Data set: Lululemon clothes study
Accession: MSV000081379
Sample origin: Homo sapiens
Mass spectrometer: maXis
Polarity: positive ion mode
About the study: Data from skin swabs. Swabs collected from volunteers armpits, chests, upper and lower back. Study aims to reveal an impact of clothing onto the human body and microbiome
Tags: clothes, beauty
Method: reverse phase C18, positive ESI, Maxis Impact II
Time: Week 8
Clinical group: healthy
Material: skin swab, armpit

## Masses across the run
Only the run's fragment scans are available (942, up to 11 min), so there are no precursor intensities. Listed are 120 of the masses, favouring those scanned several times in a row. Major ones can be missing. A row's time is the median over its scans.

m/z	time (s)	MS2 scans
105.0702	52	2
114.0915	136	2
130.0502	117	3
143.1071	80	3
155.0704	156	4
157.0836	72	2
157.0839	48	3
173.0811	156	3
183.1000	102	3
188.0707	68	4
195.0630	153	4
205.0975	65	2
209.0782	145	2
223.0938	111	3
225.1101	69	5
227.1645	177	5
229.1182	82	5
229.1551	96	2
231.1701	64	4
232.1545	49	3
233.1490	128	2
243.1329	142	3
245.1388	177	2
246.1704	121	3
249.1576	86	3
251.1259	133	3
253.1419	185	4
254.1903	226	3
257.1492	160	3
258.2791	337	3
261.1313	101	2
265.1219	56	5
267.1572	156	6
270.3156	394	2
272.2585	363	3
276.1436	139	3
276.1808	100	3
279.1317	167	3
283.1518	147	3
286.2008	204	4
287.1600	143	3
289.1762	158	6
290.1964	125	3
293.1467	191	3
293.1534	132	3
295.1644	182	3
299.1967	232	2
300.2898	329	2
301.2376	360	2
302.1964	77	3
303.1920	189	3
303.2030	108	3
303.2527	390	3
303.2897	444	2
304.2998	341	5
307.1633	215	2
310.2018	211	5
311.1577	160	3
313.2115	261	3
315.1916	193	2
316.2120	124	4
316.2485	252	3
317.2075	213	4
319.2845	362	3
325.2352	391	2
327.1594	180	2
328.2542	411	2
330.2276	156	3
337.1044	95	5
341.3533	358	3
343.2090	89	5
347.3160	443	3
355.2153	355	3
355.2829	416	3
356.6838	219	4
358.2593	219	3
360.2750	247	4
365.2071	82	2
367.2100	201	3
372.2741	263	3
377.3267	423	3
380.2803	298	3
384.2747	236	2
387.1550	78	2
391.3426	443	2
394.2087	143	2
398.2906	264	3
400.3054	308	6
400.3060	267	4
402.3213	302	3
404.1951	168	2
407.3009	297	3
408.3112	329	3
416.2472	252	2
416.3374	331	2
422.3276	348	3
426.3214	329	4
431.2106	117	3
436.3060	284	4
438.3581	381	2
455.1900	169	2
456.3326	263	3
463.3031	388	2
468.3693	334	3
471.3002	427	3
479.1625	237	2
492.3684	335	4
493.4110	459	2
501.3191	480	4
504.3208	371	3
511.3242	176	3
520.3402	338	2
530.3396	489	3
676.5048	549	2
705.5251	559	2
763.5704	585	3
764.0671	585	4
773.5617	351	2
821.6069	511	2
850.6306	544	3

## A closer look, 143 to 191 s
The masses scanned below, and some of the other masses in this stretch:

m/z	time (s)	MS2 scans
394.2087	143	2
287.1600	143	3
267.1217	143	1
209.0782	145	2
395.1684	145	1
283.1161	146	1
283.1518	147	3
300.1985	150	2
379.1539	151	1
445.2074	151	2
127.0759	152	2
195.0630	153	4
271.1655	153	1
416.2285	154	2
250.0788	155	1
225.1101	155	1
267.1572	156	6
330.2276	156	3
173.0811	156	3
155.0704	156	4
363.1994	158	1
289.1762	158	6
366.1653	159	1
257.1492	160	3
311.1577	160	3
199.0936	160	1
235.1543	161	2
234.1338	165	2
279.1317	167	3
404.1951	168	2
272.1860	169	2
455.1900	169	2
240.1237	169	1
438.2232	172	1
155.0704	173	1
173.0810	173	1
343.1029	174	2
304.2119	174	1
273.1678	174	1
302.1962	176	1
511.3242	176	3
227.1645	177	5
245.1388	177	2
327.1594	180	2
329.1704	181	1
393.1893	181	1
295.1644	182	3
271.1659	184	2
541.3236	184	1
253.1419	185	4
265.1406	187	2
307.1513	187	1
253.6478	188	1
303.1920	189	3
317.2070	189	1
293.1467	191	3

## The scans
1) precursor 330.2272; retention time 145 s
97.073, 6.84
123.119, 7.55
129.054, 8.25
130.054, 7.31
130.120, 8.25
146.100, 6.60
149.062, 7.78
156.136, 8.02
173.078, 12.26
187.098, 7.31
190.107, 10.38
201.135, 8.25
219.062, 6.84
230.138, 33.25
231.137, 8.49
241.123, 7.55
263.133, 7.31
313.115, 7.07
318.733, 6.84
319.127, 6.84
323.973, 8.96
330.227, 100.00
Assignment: Best ion formula, uncertain: C17H32NO5+. A better scan would help confirm this.

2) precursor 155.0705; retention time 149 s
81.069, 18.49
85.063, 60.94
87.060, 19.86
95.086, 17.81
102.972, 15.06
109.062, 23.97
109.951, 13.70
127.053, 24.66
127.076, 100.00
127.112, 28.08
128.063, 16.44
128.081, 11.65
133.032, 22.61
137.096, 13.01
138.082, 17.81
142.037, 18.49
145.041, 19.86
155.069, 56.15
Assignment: Precursor loses CO to 127.076. Assigned product ions: 127.076 C7H11O2+, 85.063 C5H9O+, 81.069 C6H9+. C8H11O3+; most likely C8H10O3 as [M+H]+. No structure assigned.

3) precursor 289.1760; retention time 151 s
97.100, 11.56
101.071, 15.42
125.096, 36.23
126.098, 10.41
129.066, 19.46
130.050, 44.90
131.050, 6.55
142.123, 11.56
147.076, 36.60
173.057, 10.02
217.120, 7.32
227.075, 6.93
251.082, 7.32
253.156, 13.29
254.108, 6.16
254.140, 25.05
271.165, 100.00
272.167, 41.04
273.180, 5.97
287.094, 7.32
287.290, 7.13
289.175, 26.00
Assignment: Assigned product ions: 271.165 C13H23N2O4+, 130.050 C5H8NO3+. C13H25N2O5+; most likely C13H24N2O5 as [M+H]+. No structure assigned.
Possible structures for C13H24N2O5 [M+H]+ (probability):
5-amino-2-(3-hydroxyoctanoylamino)-5-oxopentanoic acid, CCCCCC(O)CC(=O)NC(CCC(N)=O)C(=O)O (in silico) (17%)
CCCCC(C)(O)CC(=O)NC(CCC(N)=O)C(=O)O (6%)
something else (77%)

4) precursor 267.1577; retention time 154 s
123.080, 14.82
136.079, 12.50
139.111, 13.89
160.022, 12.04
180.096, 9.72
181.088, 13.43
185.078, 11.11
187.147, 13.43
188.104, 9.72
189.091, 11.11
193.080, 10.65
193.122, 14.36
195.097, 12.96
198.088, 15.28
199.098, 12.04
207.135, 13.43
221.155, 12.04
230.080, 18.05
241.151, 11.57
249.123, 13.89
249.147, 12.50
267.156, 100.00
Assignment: Precursor loses H2O to 249.147, C2H4O2 to 207.135.

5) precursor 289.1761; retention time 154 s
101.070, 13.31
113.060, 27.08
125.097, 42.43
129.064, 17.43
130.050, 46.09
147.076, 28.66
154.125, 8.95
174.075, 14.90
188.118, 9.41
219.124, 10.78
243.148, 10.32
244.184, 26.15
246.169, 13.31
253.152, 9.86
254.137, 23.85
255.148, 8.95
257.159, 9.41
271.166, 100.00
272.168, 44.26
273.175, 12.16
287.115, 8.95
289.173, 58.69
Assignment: Precursor loses H2O to 271.166, HNCO to 246.169. Peaks explained: 271.166 C13H23N2O4+, 130.050 C5H8NO3+. Best ion formula, uncertain: C13H25N2O5+.
Possible structures for C13H24N2O5 [M+H]+ (probability):
CCCCC(C)(O)CC(=O)NC(CCC(N)=O)C(=O)O (7%)
5-amino-2-(3-hydroxyoctanoylamino)-5-oxopentanoic acid, CCCCCC(O)CC(=O)NC(CCC(N)=O)C(=O)O (in silico) (5%)
NC(=O)CCC(NC(=O)CCCCCCCO)C(=O)O (in silico) (3%)
something else (85%)

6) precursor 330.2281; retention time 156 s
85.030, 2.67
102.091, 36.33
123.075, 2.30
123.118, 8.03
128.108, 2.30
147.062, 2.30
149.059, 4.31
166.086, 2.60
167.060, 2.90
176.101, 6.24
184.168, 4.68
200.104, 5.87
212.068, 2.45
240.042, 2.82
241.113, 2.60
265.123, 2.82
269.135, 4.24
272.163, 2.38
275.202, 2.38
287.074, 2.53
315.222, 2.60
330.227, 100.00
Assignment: C17H32NO5+; most likely C17H31NO5 as [M+H]+. No structure assigned. Likely class: Fatty Acyls. A better scan would help confirm this.
Possible structures for C17H31NO5 [M+H]+ (probability):
CCOC(=O)CCC(=O)OC1CC(C)(C)N(CCO)C(C)(C)C1 (in silico) (16%)
CCOC(=O)CCC(=O)OC(C)N1C(C)(C)CC(O)CC1(C)C (3%)
something else (81%)

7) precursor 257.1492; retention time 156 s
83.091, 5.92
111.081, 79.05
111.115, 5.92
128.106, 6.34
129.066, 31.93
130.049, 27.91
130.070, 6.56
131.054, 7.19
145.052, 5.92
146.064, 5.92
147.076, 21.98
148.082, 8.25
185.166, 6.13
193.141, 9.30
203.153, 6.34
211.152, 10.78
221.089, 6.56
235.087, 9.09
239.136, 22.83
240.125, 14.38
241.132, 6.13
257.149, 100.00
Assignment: Precursor loses NH3 to 240.125. Peaks explained: 147.076 C5H11N2O3+, 130.049 C5H8NO3+, 129.066 C5H9N2O2+, 111.081 C7H11O+. C12H21N2O4+; most likely C12H20N2O4 as [M+H]+. No structure assigned.
Possible structures for C12H20N2O4 [M+H]+ (probability):
N(2)-[(2E)-3-methylhex-2-enoyl]-glutamine, CCCC(C)=CC(=O)NC(CCC(N)=O)C(=O)O (6%)
5-amino-2-(hept-2-enoylamino)-5-oxopentanoic acid, CCCCC=CC(=O)NC(CCC(N)=O)C(=O)O (in silico) (3%)
5-amino-2-(3-methylidenehexanoylamino)-5-oxopentanoic acid, C=C(CCC)CC(=O)NC(CCC(N)=O)C(=O)O (3%)
something else (88%)

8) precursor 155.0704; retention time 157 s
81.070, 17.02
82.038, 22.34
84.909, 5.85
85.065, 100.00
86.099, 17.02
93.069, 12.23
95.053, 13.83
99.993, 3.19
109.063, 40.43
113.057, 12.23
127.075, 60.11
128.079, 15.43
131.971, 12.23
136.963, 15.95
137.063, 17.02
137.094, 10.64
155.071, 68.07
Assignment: Precursor loses CO to 127.075, C2H2O3 to 81.070. Composition C8H11O3+; not identified further. A better scan would help confirm this.

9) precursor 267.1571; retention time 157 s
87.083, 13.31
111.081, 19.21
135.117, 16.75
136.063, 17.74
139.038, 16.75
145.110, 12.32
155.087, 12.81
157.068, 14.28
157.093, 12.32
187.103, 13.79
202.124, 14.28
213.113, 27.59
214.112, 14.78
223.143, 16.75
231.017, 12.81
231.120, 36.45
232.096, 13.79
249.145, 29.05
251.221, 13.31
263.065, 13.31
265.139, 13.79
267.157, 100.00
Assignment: Precursor loses H2O to 249.145, C5H8O4 to 135.117. Best ion formula, uncertain: C15H23O4+. A better scan would help confirm this.

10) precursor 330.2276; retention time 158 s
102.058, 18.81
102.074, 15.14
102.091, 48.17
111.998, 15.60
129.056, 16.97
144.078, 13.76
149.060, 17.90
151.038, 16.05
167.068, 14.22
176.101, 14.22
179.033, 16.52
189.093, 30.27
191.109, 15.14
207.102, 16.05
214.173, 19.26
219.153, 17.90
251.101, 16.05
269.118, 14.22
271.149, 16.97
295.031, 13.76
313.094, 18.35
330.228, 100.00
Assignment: Composition C17H32NO5+; not identified further. A better scan would help confirm this. Some main peaks are unassigned, so the spectrum may be mixed.

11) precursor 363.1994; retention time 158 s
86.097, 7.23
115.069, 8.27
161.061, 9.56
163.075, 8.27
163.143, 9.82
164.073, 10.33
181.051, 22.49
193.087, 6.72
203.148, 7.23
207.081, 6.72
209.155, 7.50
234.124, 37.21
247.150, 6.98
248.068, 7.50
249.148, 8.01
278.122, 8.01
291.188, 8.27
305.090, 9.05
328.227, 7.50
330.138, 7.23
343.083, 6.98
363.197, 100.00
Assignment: Fragments with one fitting formula: 163.143 C7H19N2O2+, 86.097 C5H12N+. Commonly read as 86.097 (leucine or isoleucine immonium), though other structures fit.

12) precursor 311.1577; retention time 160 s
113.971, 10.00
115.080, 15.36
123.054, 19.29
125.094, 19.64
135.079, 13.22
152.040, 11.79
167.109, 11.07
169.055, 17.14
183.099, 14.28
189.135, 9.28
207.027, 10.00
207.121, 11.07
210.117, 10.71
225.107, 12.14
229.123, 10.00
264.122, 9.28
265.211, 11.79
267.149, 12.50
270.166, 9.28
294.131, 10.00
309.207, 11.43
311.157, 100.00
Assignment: Elutes with scan 3, and together they fit one molecule, C13H24N2O5, as [M+H]+ there and [M+Na]+ here. That would make the ion C13H24N2NaO5+.

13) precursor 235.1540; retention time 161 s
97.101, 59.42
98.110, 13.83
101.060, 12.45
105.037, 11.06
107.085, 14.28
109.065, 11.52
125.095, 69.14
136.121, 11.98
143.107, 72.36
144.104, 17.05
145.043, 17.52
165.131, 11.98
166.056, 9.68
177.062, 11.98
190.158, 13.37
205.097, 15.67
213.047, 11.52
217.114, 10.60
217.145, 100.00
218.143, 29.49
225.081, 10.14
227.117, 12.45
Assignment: Precursor loses H2O to 217.145. Fragment formulas: 217.145 C11H21O4+, 143.107 C8H15O2+, 125.095 C8H13O+, 97.101 C7H13+. A weak lead: MG 8:0;O, C11H22O5, [M+H]+.

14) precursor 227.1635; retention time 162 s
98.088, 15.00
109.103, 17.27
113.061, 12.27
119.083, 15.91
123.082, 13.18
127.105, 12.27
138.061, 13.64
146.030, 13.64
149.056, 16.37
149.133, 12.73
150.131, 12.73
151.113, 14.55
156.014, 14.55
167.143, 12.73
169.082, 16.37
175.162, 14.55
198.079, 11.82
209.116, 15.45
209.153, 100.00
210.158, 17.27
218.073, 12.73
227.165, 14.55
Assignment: Precursor loses H2O to 209.153, C2H4O2 to 167.143. Peaks explained: 209.153 C13H21O2+, 151.113 C10H15O+, 123.082 C8H11O+, 109.103 C8H13+. Best ion formula, uncertain: C13H23O3+.

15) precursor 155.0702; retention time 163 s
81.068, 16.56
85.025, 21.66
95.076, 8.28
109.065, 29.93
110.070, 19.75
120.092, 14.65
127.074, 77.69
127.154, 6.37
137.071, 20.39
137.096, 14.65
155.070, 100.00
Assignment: Precursor loses CH2O2 to 109.065. Fragment formulas: 127.074 C7H11O2+, 109.065 C7H9O+. C8H11O3+; most likely C8H10O3 as [M+H]+. No structure assigned.

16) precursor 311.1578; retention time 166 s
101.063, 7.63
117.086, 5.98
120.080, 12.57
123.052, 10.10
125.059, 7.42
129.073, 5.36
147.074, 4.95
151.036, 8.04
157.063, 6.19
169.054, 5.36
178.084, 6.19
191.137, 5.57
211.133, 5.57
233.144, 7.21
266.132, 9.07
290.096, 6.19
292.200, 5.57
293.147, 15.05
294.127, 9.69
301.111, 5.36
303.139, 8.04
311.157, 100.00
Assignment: This mass peaks at the same time as that of scan 3, and together they fit one molecule, C13H24N2O5, as [M+H]+ there and [M+Na]+ here. So this ion is probably C13H24N2NaO5+.

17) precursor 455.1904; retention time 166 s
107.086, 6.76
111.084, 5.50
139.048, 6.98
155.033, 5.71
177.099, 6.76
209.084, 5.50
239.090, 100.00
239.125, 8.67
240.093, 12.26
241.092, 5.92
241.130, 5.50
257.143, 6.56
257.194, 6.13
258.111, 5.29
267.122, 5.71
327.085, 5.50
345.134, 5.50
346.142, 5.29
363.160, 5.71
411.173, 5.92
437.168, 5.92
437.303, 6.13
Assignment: [2M+Na]+ of C10H16O5, probably Lactone G (AA-DEG), O=C1CCCCC(=O)OCCOCCO1. Another ion of the same compound would help confirm this.

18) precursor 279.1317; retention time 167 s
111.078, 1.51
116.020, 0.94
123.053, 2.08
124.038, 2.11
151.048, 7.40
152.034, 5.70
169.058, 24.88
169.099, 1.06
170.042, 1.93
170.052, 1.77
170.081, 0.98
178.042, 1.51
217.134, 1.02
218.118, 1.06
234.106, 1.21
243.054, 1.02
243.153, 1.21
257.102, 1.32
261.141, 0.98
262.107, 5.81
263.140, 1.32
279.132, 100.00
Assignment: Precursor loses NH3 to 262.107. Fragments: 262.107 C12H17NNaO4+, 169.058 C5H10N2NaO3+, 151.048 C5H8N2NaO2+. C12H20N2NaO4+; most likely C12H20N2O4 as [M+Na]+. No structure assigned. Likely class: Carboxylic acids and derivatives.

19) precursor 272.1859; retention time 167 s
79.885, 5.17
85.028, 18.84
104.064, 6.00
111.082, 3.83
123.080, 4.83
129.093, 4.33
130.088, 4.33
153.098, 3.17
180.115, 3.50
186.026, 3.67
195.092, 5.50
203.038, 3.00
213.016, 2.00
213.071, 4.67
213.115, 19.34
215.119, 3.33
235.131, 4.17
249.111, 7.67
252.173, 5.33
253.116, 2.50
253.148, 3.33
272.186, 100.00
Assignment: Precursor loses C3H9N to 213.115. Best ion formula, uncertain: C14H26NO4+. A better scan would help confirm this.

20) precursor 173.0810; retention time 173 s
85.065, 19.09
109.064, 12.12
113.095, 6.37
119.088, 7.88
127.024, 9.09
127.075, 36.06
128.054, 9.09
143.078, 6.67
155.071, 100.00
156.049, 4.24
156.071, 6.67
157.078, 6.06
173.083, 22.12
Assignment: Peaks explained: 155.071 C8H11O3+, 127.075 C7H11O2+, 85.065 C5H9O+. C8H13O4+; most likely C8H12O4 as [M+H]+. No structure assigned.

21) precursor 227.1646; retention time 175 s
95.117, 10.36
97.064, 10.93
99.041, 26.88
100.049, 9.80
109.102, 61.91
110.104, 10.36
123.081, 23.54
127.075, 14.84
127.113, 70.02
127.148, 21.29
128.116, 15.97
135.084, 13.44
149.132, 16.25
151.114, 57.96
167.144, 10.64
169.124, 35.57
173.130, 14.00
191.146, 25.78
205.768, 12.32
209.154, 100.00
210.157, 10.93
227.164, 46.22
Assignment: Peaks explained: 209.154 C13H21O2+, 127.113 C8H15O+, 109.102 C8H13+. Composition C13H23O3+; not identified further.

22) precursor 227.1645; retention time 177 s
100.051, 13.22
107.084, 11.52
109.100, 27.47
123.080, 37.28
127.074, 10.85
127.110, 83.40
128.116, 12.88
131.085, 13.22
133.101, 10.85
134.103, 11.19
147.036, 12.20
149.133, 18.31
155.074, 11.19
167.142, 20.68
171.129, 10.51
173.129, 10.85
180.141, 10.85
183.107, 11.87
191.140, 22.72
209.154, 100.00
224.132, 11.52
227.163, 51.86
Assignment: Assigned ions: 209.154 C13H21O2+, 127.110 C8H15O+, 123.080 C8H11O+. Composition C13H23O3+; not identified further.

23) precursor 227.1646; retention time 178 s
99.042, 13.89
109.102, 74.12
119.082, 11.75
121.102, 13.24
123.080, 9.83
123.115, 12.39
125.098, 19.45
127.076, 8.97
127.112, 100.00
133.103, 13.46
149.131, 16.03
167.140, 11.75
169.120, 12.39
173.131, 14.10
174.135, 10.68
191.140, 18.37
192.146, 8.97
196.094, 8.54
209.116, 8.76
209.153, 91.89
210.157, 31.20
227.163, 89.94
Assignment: Fragments: 209.153 C13H21O2+, 127.112 C8H15O+, 125.098 C8H13O+, 109.102 C8H13+. C13H23O3+; most likely C13H22O3 as [M+H]+. No structure assigned.
Possible structures for C13H22O3 [M+H]+ (probability):
6,6-dimethyl-2,5,10-undecanetrione, CC(=O)CCCC(C)(C)C(=O)CCC(C)=O (24%)
something else (76%)

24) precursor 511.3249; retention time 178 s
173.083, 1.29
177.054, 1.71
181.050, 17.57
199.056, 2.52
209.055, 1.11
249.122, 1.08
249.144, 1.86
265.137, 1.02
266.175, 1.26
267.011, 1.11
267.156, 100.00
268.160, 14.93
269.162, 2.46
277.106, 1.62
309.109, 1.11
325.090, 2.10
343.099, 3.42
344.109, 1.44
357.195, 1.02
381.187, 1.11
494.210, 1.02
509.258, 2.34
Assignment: Composition C26H48NaO8+; not identified further.

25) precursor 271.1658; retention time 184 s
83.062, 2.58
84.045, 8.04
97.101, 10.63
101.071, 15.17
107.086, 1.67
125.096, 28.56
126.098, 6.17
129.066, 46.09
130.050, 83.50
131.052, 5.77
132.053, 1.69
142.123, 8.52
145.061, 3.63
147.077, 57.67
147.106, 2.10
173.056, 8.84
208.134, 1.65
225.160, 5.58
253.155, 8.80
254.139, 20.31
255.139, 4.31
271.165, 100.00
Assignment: Fragments: 147.077 C5H11N2O3+, 130.050 C5H8NO3+. Composition C13H23N2O4+; not identified further.

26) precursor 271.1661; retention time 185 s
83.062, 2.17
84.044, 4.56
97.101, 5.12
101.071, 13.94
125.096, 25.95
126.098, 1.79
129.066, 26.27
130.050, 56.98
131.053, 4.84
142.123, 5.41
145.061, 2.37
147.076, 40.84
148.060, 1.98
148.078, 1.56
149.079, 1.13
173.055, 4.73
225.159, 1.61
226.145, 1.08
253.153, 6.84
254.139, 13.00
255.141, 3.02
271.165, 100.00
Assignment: Assigned product ions: 147.076 C5H11N2O3+, 130.050 C5H8NO3+, 129.066 C5H9N2O2+, 125.096 C8H13O+. C13H22N2O4, seen as [M+H]+: FA 8:1 amide of glutamine.

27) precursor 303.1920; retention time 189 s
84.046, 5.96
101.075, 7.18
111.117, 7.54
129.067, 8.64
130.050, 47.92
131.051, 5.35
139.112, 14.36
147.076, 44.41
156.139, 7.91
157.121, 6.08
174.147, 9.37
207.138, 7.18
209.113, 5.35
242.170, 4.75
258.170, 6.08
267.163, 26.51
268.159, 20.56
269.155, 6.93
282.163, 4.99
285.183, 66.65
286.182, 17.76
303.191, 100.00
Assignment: Peaks explained: 285.183 C14H25N2O4+, 147.076 C5H11N2O3+, 130.050 C5H8NO3+. C14H27N2O5+; most likely C14H26N2O5 as [M+H]+. No structure assigned.

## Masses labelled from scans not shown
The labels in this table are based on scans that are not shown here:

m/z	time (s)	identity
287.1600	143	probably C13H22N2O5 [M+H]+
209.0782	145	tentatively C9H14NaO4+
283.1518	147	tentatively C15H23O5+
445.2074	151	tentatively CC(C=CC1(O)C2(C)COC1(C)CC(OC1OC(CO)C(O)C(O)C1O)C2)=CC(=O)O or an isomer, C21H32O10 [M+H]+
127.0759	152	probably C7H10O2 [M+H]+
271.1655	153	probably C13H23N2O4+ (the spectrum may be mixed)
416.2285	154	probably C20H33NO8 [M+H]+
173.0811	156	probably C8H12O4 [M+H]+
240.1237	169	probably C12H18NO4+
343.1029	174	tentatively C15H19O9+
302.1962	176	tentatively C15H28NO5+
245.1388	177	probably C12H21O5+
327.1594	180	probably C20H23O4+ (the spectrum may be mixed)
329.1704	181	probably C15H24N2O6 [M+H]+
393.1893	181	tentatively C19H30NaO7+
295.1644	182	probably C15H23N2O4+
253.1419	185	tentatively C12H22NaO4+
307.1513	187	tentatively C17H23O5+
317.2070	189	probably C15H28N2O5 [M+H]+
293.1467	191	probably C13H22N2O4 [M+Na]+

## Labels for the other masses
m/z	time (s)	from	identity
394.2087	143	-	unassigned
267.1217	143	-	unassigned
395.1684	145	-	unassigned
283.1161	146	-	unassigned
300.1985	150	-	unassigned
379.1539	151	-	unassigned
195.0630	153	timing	probably [M+Na]+ of the molecule that gives 173.0811 (C8H12O4)
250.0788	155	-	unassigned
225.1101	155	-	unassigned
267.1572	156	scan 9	tentatively C15H23O4+
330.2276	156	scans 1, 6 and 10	probably C17H31NO5 [M+H]+
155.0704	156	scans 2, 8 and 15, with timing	probably [M+H-H2O]+ of the molecule that gives 173.0811 (C8H12O4)
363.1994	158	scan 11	unassigned
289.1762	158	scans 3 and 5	probably C13H24N2O5 [M+H]+
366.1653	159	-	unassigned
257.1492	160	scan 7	probably C12H20N2O4 [M+H]+
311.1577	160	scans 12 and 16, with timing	probably [M+Na]+ of the molecule that gives 289.1762 (C13H24N2O5)
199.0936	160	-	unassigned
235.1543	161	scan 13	tentatively MG 8:0;O, C11H22O5 [M+H]+
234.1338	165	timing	probably [M+NH4]+ of the molecule that gives 455.1900 (likely Lactone G (AA-DEG)), usually a lab contaminant
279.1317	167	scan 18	probably C12H20N2O4 [M+Na]+
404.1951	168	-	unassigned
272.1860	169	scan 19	tentatively C14H26NO4+
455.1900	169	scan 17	likely Lactone G (AA-DEG), C10H16O5 [2M+Na]+, usually a lab contaminant
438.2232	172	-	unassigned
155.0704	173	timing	probably [M+H-H2O]+ of the molecule that gives 173.0810 (C8H12O4)
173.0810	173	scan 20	probably C8H12O4 [M+H]+
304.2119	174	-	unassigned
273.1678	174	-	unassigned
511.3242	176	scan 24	C26H48NaO8+
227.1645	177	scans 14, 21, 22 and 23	probably C13H22O3 [M+H]+
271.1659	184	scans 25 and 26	putatively FA 8:1 amide of glutamine, C13H22N2O4 [M+H]+
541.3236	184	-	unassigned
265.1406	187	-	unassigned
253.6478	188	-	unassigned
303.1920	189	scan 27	probably C14H26N2O5 [M+H]+

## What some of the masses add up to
- At 156 s, 3 masses probably come from one molecule, C8H12O4: 173.0811 [M+H]+, 195.0630 [M+Na]+ and 155.0704 [M+H-H2O]+.
- At 158 s, 2 masses probably come from one molecule, C13H24N2O5: 289.1762 [M+H]+ and 311.1577 [M+Na]+.
- At 169 s, 2 masses probably come from one molecule, likely Lactone G (AA-DEG) (C10H16O5), usually a lab contaminant: 455.1900 [2M+Na]+ and 234.1338 [M+NH4]+.
- At 173 s, 2 masses probably come from one molecule, C8H12O4: 173.0810 [M+H]+ and 155.0704 [M+H-H2O]+.